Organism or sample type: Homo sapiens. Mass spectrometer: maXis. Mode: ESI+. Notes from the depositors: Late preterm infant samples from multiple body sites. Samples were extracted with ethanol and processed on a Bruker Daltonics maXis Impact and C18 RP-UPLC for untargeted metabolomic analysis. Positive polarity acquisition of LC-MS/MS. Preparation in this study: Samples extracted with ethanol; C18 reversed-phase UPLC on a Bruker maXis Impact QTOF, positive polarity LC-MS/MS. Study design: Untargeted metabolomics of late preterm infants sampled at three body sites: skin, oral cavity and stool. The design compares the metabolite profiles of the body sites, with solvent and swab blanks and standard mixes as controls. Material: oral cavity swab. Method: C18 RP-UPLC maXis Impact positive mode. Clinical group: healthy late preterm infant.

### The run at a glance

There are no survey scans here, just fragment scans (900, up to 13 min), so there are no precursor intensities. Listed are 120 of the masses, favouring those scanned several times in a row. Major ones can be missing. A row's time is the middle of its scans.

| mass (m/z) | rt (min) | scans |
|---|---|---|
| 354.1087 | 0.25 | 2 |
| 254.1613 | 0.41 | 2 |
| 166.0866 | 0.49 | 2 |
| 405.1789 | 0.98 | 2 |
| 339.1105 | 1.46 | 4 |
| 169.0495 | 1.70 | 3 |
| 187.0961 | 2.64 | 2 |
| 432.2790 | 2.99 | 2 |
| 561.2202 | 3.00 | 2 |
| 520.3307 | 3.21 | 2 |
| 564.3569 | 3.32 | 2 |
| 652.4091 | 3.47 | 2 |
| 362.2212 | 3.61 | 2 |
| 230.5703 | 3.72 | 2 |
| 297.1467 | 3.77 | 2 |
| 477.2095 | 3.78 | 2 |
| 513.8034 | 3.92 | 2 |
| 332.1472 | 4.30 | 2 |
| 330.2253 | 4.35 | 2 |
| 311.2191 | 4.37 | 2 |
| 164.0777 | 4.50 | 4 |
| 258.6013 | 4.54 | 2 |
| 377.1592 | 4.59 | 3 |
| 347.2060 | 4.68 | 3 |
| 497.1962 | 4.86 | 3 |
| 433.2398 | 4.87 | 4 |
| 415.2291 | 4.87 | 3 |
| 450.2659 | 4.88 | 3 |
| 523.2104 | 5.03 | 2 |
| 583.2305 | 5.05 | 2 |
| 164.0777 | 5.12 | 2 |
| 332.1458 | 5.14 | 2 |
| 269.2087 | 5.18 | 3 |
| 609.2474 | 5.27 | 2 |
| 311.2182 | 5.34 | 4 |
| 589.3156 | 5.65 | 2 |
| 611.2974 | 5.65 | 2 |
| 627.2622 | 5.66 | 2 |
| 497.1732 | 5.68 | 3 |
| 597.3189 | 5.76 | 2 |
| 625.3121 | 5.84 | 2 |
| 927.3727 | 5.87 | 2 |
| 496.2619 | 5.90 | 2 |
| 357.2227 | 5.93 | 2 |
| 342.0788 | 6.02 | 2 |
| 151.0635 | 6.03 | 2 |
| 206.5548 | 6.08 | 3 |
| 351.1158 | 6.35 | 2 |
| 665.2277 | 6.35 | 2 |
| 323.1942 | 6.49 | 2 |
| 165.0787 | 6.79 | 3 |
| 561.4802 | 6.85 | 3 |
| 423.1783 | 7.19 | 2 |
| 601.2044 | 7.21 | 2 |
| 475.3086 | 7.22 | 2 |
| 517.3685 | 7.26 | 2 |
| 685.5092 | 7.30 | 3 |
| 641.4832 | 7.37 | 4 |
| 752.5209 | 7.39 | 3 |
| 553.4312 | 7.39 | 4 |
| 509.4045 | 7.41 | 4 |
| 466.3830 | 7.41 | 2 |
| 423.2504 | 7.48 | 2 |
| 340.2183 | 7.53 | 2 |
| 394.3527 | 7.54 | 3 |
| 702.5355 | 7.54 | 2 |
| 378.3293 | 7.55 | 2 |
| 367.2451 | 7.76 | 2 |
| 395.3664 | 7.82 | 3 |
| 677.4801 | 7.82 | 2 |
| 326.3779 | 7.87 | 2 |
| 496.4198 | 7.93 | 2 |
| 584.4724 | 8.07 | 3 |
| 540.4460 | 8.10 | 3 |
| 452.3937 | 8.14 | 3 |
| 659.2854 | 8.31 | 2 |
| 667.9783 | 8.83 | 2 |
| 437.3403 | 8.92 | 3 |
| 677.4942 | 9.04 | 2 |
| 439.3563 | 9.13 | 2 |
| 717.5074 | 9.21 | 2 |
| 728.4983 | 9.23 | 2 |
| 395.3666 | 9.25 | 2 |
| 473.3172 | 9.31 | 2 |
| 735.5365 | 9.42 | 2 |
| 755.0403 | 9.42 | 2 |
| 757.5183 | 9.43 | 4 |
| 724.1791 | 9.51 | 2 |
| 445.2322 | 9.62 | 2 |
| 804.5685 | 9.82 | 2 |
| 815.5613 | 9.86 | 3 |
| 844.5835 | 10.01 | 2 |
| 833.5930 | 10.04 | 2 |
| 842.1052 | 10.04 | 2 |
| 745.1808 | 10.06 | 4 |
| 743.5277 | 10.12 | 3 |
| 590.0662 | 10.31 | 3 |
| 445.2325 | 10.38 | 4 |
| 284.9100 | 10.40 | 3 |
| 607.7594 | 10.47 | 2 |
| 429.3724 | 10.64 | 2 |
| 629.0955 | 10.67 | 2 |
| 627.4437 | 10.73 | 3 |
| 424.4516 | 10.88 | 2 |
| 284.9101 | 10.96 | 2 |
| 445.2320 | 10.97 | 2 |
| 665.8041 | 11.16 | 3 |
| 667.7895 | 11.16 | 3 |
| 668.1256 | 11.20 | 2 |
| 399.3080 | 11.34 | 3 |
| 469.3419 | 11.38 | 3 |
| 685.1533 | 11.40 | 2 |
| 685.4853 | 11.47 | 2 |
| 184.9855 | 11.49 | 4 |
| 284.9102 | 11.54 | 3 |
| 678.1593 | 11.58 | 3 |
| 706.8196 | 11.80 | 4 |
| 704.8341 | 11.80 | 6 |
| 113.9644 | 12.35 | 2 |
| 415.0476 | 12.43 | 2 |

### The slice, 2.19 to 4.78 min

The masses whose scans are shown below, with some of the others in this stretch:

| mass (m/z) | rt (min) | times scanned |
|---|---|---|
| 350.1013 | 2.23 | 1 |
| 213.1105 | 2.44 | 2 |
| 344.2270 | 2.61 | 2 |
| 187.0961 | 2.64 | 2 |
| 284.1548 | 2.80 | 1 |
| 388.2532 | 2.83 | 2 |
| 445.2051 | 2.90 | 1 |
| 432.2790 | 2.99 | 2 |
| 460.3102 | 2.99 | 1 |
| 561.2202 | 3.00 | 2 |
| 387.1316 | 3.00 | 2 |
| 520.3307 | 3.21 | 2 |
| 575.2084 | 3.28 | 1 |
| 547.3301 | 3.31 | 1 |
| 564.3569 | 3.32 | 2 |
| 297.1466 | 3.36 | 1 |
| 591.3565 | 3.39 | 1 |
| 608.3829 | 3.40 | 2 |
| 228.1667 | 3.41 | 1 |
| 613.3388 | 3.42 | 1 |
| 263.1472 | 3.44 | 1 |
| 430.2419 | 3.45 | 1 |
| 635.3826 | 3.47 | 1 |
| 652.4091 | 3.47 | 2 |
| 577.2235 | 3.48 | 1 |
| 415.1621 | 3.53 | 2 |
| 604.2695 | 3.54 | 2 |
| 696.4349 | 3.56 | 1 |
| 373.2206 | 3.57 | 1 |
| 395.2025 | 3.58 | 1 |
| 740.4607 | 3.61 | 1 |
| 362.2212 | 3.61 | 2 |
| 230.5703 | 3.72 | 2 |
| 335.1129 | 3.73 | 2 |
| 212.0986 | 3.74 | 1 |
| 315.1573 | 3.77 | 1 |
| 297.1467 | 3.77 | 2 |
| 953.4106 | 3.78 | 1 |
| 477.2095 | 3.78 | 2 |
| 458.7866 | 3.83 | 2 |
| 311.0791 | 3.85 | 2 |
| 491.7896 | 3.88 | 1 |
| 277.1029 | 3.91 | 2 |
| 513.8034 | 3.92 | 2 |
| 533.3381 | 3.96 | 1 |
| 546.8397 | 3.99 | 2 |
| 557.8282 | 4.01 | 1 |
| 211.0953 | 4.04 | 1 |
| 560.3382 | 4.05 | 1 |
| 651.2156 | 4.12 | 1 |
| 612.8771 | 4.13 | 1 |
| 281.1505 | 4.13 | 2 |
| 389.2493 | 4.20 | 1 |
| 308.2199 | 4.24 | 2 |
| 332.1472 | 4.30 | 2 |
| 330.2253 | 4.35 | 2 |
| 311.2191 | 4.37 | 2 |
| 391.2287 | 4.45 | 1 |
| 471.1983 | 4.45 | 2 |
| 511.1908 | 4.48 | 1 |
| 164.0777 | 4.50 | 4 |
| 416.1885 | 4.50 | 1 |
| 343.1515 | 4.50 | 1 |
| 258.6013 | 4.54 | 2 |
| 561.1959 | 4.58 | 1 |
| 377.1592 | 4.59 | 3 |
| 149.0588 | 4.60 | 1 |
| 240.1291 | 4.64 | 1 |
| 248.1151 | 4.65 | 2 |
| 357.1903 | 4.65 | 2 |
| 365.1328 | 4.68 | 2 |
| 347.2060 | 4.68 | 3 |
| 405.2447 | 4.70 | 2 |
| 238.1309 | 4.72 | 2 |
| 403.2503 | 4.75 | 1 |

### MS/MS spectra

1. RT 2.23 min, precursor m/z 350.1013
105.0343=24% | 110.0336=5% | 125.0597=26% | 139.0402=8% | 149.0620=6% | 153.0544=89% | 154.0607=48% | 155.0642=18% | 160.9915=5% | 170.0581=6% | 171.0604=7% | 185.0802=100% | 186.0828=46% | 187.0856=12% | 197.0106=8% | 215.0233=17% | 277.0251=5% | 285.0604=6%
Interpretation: Ranked ion formulas (unconfirmed): C12H20N3O7S+ 0.22.

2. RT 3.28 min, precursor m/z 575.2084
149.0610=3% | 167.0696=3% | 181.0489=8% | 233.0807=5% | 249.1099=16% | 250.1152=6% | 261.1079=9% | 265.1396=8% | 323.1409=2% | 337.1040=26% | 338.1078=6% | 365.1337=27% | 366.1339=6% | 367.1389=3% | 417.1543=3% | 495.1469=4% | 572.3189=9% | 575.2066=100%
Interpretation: [M+Na]+ of C27H36O12; probably Lyoniside, COc1cc(C2c3c(cc(OC)c(O)c3OC)CC(CO)C2COC2OCC(O)C(O)C2O)cc(OC)c1O or a near isomer. This scan alone may not settle the call.
Assigned peaks:
- 149.0610 C9H9O2+
- 261.1079 C13H18NaO4+
- 265.1396 C13H22NaO4+
- 323.1409 C24H19O+
- 337.1040 C18H18NaO5+
- 365.1337 C20H22NaO5+
- 575.2066 precursor
Structure candidates for C27H36O12 [M+Na]+, most likely first:
- Lyoniside, COc1cc(C2c3c(cc(OC)c(O)c3OC)CC(CO)C2COC2OCC(O)C(O)C2O)cc(OC)c1O: 0.23
- COc1cc(C2c3c(cc(OC)c(OC4OCC(O)C(O)C4O)c3OC)CC(CO)C2CO)cc(OC)c1O: 0.04
- other: 0.73

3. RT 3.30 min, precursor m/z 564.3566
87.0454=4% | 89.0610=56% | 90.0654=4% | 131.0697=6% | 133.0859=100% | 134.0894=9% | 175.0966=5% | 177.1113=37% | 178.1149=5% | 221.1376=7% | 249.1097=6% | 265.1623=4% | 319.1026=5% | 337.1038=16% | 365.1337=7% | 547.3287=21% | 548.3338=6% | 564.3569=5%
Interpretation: Formula C24H50O13, ion [M+NH4]+. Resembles dodecaethylene glycol (OCCOCCOCCOCCOCCOCCOCCOCCOCCOCCOCCOCCO) but not peak for peak; possibly an isomer.
Assigned peaks:
- 87.0454 C4H7O2+
- 89.0610 C4H9O2+
- 131.0697 C6H11O3+
- 133.0859 C6H13O3+
- 175.0966 C8H15O4+
- 177.1113 C8H17O4+
- 221.1376 C10H21O5+
- 265.1623 C12H25O6+
- 547.3287 C24H51O13+ (NH3 lost)
- 564.3569 precursor

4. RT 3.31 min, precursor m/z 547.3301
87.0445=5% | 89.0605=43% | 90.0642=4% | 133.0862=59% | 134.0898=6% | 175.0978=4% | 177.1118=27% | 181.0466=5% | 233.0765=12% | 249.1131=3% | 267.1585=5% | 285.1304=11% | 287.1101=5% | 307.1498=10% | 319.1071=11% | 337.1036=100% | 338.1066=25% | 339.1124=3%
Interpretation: Elutes with scan 3, and the two masses fit one molecule, C24H50O13, as [M+NH4]+ there and [M+H]+ here. So this ion is probably C24H51O13+.

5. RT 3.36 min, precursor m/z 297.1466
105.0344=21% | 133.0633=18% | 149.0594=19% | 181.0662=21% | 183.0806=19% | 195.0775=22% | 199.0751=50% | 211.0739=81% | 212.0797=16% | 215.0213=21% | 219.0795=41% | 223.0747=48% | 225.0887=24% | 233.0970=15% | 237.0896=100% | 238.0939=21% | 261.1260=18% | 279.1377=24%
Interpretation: Likely formula C19H20O3 ([M+H]+, ion C19H21O3+).
Assigned peaks:
- 105.0344 C7H5O+
- 133.0633 C9H9O+
- 149.0594 C9H9O2+
- 181.0662 C13H9O+
- 183.0806 C13H11O+
- 199.0751 C13H11O2+ (C6H10O lost)
- 211.0739 C14H11O2+ (C5H10O lost)
- 219.0795 C16H11O+
- 223.0747 C15H11O2+ (C4H10O lost)
- 225.0887 C15H13O2+ (C4H8O lost)
- 233.0970 C17H13O+
- 237.0896 C16H13O2+ (C3H8O lost)
- 261.1260 C19H17O+ (2 H2O lost)
- 279.1377 C19H19O2+ (H2O lost)

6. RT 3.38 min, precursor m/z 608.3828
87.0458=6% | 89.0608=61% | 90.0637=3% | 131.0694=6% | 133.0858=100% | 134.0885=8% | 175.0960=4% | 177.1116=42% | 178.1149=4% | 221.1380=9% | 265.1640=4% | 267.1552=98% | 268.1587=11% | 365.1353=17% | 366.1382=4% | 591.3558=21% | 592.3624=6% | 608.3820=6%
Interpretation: [M+NH4]+ of C26H54O14, probably HO-PEG13-OH, OCCOCCOCCOCCOCCOCCOCCOCCOCCOCCOCCOCCOCCO. Likely class: Organooxygen compounds.
Assigned peaks:
- 87.0458 C4H7O2+
- 89.0608 C4H9O2+
- 131.0694 C6H11O3+
- 133.0858 C6H13O3+
- 175.0960 C8H15O4+
- 177.1116 C8H17O4+
- 221.1380 C10H21O5+
- 265.1640 C12H25O6+
- 591.3558 C26H55O14+ (NH3 lost)
- 608.3820 precursor
Structure candidates for C26H54O14 [M+NH4]+, most likely first:
- HO-PEG13-OH, OCCOCCOCCOCCOCCOCCOCCOCCOCCOCCOCCOCCOCCO: 0.72
- other: 0.28

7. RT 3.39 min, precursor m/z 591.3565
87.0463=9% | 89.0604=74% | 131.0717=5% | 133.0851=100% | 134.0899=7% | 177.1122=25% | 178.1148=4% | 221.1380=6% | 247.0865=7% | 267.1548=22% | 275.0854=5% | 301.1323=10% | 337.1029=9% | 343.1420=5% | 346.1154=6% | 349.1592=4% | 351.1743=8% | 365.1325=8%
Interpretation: Appears at about the same time as scan 6, and the two masses fit one molecule, C26H54O14, as [M+NH4]+ there and [M+H]+ here. [M+H]+ of C26H54O14, probably HO-PEG13-OH, OCCOCCOCCOCCOCCOCCOCCOCCOCCOCCOCCOCCOCCO.
Assigned peaks:
- 89.0604 C4H9O2+
- 131.0717 C6H11O3+
- 133.0851 C6H13O3+
- 177.1122 C8H17O4+
- 221.1380 C10H21O5+
- 365.1325 C11H25O13+
Structure candidates for C26H54O14 [M+H]+, most likely first:
- HO-PEG13-OH, OCCOCCOCCOCCOCCOCCOCCOCCOCCOCCOCCOCCOCCO: 0.76
- other: 0.24

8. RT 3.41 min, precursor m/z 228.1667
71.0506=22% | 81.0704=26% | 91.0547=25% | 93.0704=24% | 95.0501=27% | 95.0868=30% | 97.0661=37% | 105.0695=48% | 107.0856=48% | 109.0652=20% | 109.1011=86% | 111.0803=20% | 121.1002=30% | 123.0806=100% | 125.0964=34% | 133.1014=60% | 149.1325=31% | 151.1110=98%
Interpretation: Likely formula C13H22O3 ([M+H]+, ion C13H23O3+). The selected precursor is its M+1 isotope peak.

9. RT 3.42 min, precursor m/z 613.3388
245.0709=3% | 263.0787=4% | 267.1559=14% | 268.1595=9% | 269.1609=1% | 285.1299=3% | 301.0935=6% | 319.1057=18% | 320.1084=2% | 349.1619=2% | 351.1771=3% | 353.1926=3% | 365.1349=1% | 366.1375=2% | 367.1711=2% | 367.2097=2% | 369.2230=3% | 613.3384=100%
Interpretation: Appears at about the same time as scan 6, and the two masses fit one molecule, C26H54O14, as [M+NH4]+ there and [M+Na]+ here. That would make the ion C26H54NaO14+.

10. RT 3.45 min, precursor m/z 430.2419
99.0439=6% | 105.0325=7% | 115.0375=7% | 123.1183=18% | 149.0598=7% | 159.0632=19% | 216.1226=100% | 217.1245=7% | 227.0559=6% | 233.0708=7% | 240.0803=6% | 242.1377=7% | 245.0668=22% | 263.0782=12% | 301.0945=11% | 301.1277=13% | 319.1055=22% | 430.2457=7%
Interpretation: Likely formula C21H35NO8 ([M+H]+, ion C21H36NO8+). This scan alone may not settle the call.
Assigned peaks:
- 99.0439 C5H7O2+
- 105.0325 C7H5O+
- 115.0375 C5H7O3+
- 123.1183 C9H15+
- 149.0598 C9H9O2+
- 159.0632 C7H11O4+
- 216.1226 C10H18NO4+
- 227.0559 C10H11O6+
- 242.1377 C12H20NO4+
- 245.0668 C10H13O7+
- 263.0782 C10H15O8+
- 301.0945 C13H17O8+
- 301.1277 C14H21O7+
- 430.2457 precursor
Structure candidates for C21H35NO8 [M+H]+, most likely first:
- COC(=O)CCC(=O)OCCN1C(C)(C)CC(OC(=O)CCC(=O)OC)CC1(C)C: 0.25
- CC1(C)CC(OC(=O)CCCC(=O)O)CC(C)(C)N1CCOC(=O)CCCC(=O)O (in silico): 0.05
- other: 0.70

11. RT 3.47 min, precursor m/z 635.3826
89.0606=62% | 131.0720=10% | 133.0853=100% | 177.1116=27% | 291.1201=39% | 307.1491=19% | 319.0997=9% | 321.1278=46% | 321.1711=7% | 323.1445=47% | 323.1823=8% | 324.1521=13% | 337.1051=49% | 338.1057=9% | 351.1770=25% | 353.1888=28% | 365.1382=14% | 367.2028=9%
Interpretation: [M+H]+ of C28H58O15, probably HO-PEG14-OH, OCCOCCOCCOCCOCCOCCOCCOCCOCCOCCOCCOCCOCCOCCO.
Assigned peaks:
- 89.0606 C4H9O2+
- 131.0720 C6H11O3+
- 133.0853 C6H13O3+
- 177.1116 C8H17O4+
- 291.1201 C16H19O5+
- 307.1491 C24H19+
- 321.1711 C18H25O5+
Structure candidates for C28H58O15 [M+H]+, most likely first:
- HO-PEG14-OH, OCCOCCOCCOCCOCCOCCOCCOCCOCCOCCOCCOCCOCCOCCO: 0.77
- other: 0.23

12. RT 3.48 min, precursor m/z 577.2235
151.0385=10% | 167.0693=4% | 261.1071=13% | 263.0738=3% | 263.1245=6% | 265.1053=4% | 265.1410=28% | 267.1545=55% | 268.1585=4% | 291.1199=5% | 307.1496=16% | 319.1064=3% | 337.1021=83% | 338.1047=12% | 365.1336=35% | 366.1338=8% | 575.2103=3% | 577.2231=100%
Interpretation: [M+Na]+ of C27H38O12; a weak lead is Ssioriside, COc1cc(CC(CO)C(COC2OCC(O)C(O)C2O)Cc2cc(OC)c(O)c(OC)c2)cc(OC)c1O or something close to it. This ion alone may not settle the call.
Assigned peaks:
- 151.0385 C8H7O3+
- 261.1071 C13H18NaO4+
- 267.1545 C13H24NaO4+
- 337.1021 C18H18NaO5+
- 365.1336 C20H22NaO5+
- 577.2231 precursor

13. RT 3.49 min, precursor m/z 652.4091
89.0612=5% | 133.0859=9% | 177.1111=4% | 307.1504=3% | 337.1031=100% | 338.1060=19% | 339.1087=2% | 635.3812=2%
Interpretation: Elutes with scan 11, and together they fit one molecule, C28H58O15, as [M+H]+ there and [M+NH4]+ here. That would make the ion C28H62NO15+.

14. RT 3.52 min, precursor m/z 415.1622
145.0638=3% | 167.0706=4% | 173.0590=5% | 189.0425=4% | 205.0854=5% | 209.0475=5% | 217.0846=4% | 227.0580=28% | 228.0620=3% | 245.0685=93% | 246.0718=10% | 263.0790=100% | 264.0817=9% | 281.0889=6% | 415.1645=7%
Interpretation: Best ion formula, uncertain: C19H27O10+. May be an in-source fragment. Some main peaks are unassigned, so the spectrum may be mixed.

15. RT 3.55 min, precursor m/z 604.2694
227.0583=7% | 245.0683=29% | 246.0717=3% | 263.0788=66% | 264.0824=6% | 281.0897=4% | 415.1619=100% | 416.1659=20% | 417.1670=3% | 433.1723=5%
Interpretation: Best ion formula, uncertain: C30H39N5NaO7+. This ion alone may not settle the call.

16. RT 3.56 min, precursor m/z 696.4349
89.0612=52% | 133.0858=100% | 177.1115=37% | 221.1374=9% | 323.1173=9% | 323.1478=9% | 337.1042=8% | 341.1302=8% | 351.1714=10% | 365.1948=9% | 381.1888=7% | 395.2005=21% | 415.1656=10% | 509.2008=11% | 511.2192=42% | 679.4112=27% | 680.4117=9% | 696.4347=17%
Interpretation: [M+NH4]+ of C30H62O16; probably HO-PEG15-OH, OCCOCCOCCOCCOCCOCCOCCOCCOCCOCCOCCOCCOCCOCCOCCO or a near isomer.
Assigned peaks:
- 89.0612 C4H9O2+
- 133.0858 C6H13O3+
- 177.1115 C8H17O4+
- 221.1374 C10H21O5+
- 323.1478 C17H23O6+
- 351.1714 C26H23O+
- 365.1948 C20H29O6+
- 511.2192 C18H39O16+
- 679.4112 C30H63O16+ (NH3 lost)
- 696.4347 precursor
Structure candidates for C30H62O16 [M+NH4]+, most likely first:
- HO-PEG15-OH, OCCOCCOCCOCCOCCOCCOCCOCCOCCOCCOCCOCCOCCOCCOCCO: 0.43
- other: 0.57

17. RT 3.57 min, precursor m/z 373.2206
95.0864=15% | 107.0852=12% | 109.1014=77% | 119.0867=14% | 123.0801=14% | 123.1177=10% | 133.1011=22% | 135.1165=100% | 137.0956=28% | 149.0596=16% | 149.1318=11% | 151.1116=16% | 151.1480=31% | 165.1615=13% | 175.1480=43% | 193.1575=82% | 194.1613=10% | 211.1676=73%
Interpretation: Likely formula C19H32O7 ([M+H]+, ion C19H33O7+). Likely class: Fatty Acyls.
Assigned peaks:
- 95.0864 C7H11+
- 107.0852 C8H11+
- 109.1014 C8H13+
- 119.0867 C9H11+
- 123.0801 C8H11O+
- 123.1177 C9H15+
- 133.1011 C10H13+
- 135.1165 C10H15+
- 137.0956 C9H13O+
- 149.0596 C9H9O2+
- 149.1318 C11H17+
- 151.1116 C10H15O+
- 151.1480 C11H19+
- 175.1480 C13H19+
- 193.1575 C13H21O+
- 211.1676 C13H23O2+
Structure candidates for C19H32O7 [M+H]+, most likely first:
- CC1=CC(=O)CC(C)(C)C1CCC(C)OC1OC(CO)C(O)C(O)C1O: 0.12
- other: 0.88

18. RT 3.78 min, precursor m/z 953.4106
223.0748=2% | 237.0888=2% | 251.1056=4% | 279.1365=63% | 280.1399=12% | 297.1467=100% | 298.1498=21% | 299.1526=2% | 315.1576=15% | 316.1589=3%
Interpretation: Best ion formula, uncertain: C50H65O18+.
Assigned peaks:
- 279.1365 C19H19O2+
- 297.1467 C19H21O3+
- 315.1576 C19H23O4+
Structure candidates for C25H32O9 [2M+H]+, most likely first:
- OCC1OC(OC2CCc3ccc(O)c(c3)-c3cc(ccc3O)CCC(O)C2)C(O)C(O)C1O: 0.24
- other: 0.76

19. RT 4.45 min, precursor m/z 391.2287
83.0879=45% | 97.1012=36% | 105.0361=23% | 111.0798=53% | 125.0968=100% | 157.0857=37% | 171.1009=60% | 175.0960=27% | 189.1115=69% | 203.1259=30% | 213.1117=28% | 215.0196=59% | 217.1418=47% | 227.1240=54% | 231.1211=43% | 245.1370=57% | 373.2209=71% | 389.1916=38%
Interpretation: Best ion formula, uncertain: C19H35O8+.
Assigned peaks:
- 97.1012 C7H13+
- 111.0798 C7H11O+
- 125.0968 C8H13O+
- 157.0857 C8H13O3+
- 171.1009 C9H15O3+
- 175.0960 C8H15O4+
- 189.1115 C9H17O4+
- 203.1259 C10H19O4+
- 213.1117 C11H17O4+
- 217.1418 C11H21O4+
- 231.1211 C11H19O5+
- 245.1370 C12H21O5+
- 373.2209 C19H33O7+ (H2O lost)

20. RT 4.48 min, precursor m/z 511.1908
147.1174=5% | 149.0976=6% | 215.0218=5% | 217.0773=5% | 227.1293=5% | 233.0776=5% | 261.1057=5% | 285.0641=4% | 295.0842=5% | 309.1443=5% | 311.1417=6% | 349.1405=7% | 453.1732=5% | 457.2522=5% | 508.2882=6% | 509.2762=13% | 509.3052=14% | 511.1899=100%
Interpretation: Best ion formula, uncertain: C26H32NaO9+. This ion alone may not settle the call.

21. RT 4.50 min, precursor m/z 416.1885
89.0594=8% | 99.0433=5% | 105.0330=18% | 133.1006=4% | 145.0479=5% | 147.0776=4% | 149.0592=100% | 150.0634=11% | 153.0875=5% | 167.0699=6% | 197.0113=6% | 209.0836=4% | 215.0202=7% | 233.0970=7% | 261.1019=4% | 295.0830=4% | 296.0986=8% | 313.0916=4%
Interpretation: Best ion formula, uncertain: C19H30NO9+. This scan alone may not settle the call.
Assigned peaks:
- 89.0594 C4H9O2+
- 99.0433 C5H7O2+
- 105.0330 C7H5O+
- 133.1006 C10H13+
- 145.0479 C6H9O4+
- 149.0592 C9H9O2+
- 167.0699 C9H11O3+
- 215.0202 C8H7O7+
- 296.0986 C10H18NO9+
Structure candidates for C19H26O9 [M+NH4]+, most likely first:
- O=C(O)CCC(=O)OCCOCCOCCOCCOC(=O)c1ccccc1 (in silico): 0.10
- other: 0.90

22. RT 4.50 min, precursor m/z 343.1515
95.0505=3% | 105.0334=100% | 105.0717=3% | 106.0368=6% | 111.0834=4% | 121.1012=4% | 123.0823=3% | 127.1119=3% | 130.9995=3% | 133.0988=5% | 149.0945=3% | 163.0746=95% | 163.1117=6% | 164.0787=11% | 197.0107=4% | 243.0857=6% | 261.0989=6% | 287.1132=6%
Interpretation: Likely formula C20H22O5 ([M+H]+, ion C20H23O5+).
Assigned peaks:
- 105.0334 C7H5O+
- 163.0746 C10H11O2+
- 163.1117 C11H15O+

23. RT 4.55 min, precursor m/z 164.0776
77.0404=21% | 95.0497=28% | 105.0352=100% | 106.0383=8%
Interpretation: Best ion formula, uncertain: C10H11O2+. The selected precursor is its M+1 isotope peak.

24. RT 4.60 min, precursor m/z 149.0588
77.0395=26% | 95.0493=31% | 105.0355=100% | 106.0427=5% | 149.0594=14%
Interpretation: Composition C9H9O2+; not identified further. Some main peaks are unassigned, so the spectrum may be mixed.

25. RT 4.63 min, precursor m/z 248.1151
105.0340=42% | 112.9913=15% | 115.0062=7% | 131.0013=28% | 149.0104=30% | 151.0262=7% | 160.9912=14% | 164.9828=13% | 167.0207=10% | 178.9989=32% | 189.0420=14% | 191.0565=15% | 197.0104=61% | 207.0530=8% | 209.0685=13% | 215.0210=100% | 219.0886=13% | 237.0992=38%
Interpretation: Likely metal adduct ion.

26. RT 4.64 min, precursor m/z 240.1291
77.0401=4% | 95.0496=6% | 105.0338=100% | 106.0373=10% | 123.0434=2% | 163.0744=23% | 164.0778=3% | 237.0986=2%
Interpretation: Best ion formula, uncertain: C13H19O4+. The selected precursor is its M+1 isotope peak.

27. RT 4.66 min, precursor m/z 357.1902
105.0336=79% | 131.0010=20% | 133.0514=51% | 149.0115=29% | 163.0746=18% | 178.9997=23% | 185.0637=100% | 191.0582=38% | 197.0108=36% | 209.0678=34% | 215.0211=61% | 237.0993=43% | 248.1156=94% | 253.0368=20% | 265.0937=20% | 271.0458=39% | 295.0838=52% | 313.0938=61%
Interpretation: Likely metal adduct ion.

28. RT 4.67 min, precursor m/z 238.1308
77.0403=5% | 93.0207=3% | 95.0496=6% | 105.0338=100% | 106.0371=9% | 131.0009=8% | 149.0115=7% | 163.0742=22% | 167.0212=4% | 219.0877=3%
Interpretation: Not annotated.

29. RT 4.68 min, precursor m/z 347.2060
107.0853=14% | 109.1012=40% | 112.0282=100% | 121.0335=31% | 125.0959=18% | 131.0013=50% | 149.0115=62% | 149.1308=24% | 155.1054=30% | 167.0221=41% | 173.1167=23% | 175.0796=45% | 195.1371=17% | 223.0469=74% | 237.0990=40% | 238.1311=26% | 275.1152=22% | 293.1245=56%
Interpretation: Not annotated.

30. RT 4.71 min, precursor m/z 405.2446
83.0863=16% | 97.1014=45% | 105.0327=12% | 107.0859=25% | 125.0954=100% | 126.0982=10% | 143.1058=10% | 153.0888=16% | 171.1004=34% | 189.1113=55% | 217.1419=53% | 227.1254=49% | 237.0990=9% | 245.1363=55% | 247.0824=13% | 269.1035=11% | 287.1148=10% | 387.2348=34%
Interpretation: Best ion formula, uncertain: C20H37O8+.
Assigned peaks:
- 83.0863 C6H11+
- 97.1014 C7H13+
- 105.0327 C7H5O+
- 107.0859 C8H11+
- 125.0954 C8H13O+
- 143.1058 C8H15O2+
- 171.1004 C9H15O3+
- 189.1113 C9H17O4+
- 217.1419 C11H21O4+
- 227.1254 C12H19O4+
- 237.0990 C9H17O7+
- 245.1363 C12H21O5+
- 247.0824 C10H15O7+
- 387.2348 C20H35O7+ (H2O lost)

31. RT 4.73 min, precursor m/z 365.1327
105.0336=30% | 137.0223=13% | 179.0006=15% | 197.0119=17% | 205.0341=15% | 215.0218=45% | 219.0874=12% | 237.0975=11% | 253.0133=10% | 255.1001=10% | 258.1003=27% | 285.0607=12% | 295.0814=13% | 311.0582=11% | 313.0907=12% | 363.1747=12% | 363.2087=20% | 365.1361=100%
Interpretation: Best ion formula, uncertain: C20H22NaO5+. This scan alone may not settle the call.

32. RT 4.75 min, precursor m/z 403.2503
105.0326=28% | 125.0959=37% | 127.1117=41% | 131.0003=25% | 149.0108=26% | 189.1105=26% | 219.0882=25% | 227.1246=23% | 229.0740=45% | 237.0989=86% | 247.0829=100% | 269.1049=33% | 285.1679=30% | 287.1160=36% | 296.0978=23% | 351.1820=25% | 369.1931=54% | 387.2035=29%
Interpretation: No confident match or formula.

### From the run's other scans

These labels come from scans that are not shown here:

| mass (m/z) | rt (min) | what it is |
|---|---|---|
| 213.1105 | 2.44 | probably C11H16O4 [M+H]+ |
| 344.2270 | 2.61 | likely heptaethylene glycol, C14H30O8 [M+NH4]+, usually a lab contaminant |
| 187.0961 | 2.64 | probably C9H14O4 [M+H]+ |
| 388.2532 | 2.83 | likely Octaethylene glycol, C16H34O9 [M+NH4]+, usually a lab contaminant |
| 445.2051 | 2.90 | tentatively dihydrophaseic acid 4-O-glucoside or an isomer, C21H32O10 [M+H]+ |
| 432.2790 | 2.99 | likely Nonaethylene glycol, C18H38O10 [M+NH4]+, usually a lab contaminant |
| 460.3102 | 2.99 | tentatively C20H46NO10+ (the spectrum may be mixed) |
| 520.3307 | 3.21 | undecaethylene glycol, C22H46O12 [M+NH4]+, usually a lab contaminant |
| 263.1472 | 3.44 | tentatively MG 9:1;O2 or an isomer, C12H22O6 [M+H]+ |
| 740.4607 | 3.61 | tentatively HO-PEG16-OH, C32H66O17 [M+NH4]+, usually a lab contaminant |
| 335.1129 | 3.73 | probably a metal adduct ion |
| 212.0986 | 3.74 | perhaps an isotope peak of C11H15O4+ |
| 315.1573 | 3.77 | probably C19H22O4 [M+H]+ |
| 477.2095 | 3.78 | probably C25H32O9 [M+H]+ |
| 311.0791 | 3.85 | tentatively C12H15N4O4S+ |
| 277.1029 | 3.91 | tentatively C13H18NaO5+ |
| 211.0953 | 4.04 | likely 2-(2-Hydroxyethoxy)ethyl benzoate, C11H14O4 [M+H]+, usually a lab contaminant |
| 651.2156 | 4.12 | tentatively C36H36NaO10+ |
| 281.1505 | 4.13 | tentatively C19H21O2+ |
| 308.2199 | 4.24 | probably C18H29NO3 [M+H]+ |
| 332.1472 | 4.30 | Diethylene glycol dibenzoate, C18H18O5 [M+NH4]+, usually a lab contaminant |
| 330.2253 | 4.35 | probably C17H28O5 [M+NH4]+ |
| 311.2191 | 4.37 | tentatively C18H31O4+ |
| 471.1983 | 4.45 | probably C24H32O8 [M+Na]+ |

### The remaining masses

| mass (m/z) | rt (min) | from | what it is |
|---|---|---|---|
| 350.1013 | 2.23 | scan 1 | unknown |
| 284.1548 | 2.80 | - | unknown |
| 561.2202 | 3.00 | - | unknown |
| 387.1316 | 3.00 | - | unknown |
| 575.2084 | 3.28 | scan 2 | likely Lyoniside or an isomer, C27H36O12 [M+Na]+ |
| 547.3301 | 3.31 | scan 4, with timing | probably [M+H]+ of the molecule that gives 564.3569 (tentatively dodecaethylene glycol or an isomer), usually a lab contaminant |
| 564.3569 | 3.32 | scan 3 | tentatively dodecaethylene glycol or an isomer, C24H50O13 [M+NH4]+, usually a lab contaminant |
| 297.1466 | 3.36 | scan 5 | probably C19H20O3 [M+H]+ |
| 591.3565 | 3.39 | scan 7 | likely HO-PEG13-OH, C26H54O14 [M+H]+, usually a lab contaminant |
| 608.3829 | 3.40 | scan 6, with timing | probably [M+NH4]+ of the molecule that gives 591.3565 (likely HO-PEG13-OH), usually a lab contaminant |
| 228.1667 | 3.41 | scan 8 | perhaps an isotope peak of C13H23O3+ |
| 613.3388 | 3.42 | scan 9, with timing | probably [M+Na]+ of the molecule that gives 591.3565 (likely HO-PEG13-OH), usually a lab contaminant |
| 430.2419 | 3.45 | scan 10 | probably C21H35NO8 [M+H]+ |
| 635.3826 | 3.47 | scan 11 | likely HO-PEG14-OH, C28H58O15 [M+H]+, usually a lab contaminant |
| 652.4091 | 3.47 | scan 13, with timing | probably [M+NH4]+ of the molecule that gives 635.3826 (likely HO-PEG14-OH), usually a lab contaminant |
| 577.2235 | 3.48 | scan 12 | tentatively Ssioriside or an isomer, C27H38O12 [M+Na]+ |
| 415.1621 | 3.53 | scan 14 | tentatively C19H27O10+ (the spectrum may be mixed) |
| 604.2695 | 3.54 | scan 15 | tentatively C30H39N5NaO7+ |
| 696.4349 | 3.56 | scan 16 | likely HO-PEG15-OH or an isomer, C30H62O16 [M+NH4]+, usually a lab contaminant |
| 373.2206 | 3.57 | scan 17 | probably C19H32O7 [M+H]+ |
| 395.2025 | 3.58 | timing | probably [M+Na]+ of the molecule that gives 373.2206 (C19H32O7) |
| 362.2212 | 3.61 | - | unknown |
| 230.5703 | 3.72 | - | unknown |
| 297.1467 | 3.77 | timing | probably [M+H-H2O]+ of the molecule that gives 315.1573 (C19H22O4) |
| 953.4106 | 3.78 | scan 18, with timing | probably [2M+H]+ of the molecule that gives 477.2095 (C25H32O9) |
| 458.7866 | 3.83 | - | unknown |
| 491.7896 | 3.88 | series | probably a PEG-type polymer or detergent, in a series with steps of C2H4O |
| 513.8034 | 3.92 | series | probably a PEG-type polymer or detergent, in a series with steps of C2H4O |
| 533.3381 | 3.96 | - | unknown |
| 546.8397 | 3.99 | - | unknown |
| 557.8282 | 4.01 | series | probably a PEG-type polymer or detergent, in a series with steps of C2H4O |
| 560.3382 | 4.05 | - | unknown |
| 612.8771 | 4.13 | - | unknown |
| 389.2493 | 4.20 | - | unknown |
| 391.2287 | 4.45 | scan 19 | tentatively C19H35O8+ |
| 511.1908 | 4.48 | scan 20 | tentatively C26H32NaO9+ |
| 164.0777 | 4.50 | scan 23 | perhaps an isotope peak of C10H11O2+ |
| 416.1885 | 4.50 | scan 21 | tentatively C19H30NO9+ |
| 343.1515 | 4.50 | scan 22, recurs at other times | probably C20H22O5 [M+H]+ (perhaps background, or a peak's tail) |
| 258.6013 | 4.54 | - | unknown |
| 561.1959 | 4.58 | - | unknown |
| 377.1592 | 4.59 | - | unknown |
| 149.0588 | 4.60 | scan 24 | probably C9H9O2+ (the spectrum may be mixed) |
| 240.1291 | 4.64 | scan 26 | perhaps an isotope peak of C13H19O4+ |
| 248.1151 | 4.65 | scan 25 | probably a metal adduct ion |
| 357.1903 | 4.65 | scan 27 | probably a metal adduct ion |
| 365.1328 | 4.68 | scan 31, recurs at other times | tentatively C20H22NaO5+ (perhaps background, or a peak's tail) |
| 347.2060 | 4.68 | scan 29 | unknown |
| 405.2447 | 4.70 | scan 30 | tentatively C20H37O8+ |
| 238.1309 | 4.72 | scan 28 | unknown |
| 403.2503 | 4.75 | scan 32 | unknown |

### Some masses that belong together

- At 3.32 min, 2 masses probably come from one molecule, tentatively dodecaethylene glycol or an isomer (C24H50O13), usually a lab contaminant: 564.3569 [M+NH4]+ and 547.3301 [M+H]+.
- At 3.39 min, 3 masses probably come from one molecule, likely HO-PEG13-OH (C26H54O14), usually a lab contaminant: 591.3565 [M+H]+, 613.3388 [M+Na]+ and 608.3829 [M+NH4]+.
- At 3.47 min, 2 masses probably come from one molecule, likely HO-PEG14-OH (C28H58O15), usually a lab contaminant: 635.3826 [M+H]+ and 652.4091 [M+NH4]+.
- At 3.57 min, 2 masses probably come from one molecule, C19H32O7: 373.2206 [M+H]+ and 395.2025 [M+Na]+.
- At 3.77 min, 2 masses probably come from one molecule, C19H22O4: 315.1573 [M+H]+ and 297.1467 [M+H-H2O]+.
- At 3.78 min, 2 masses probably come from one molecule, C25H32O9: 477.2095 [M+H]+ and 953.4106 [2M+H]+.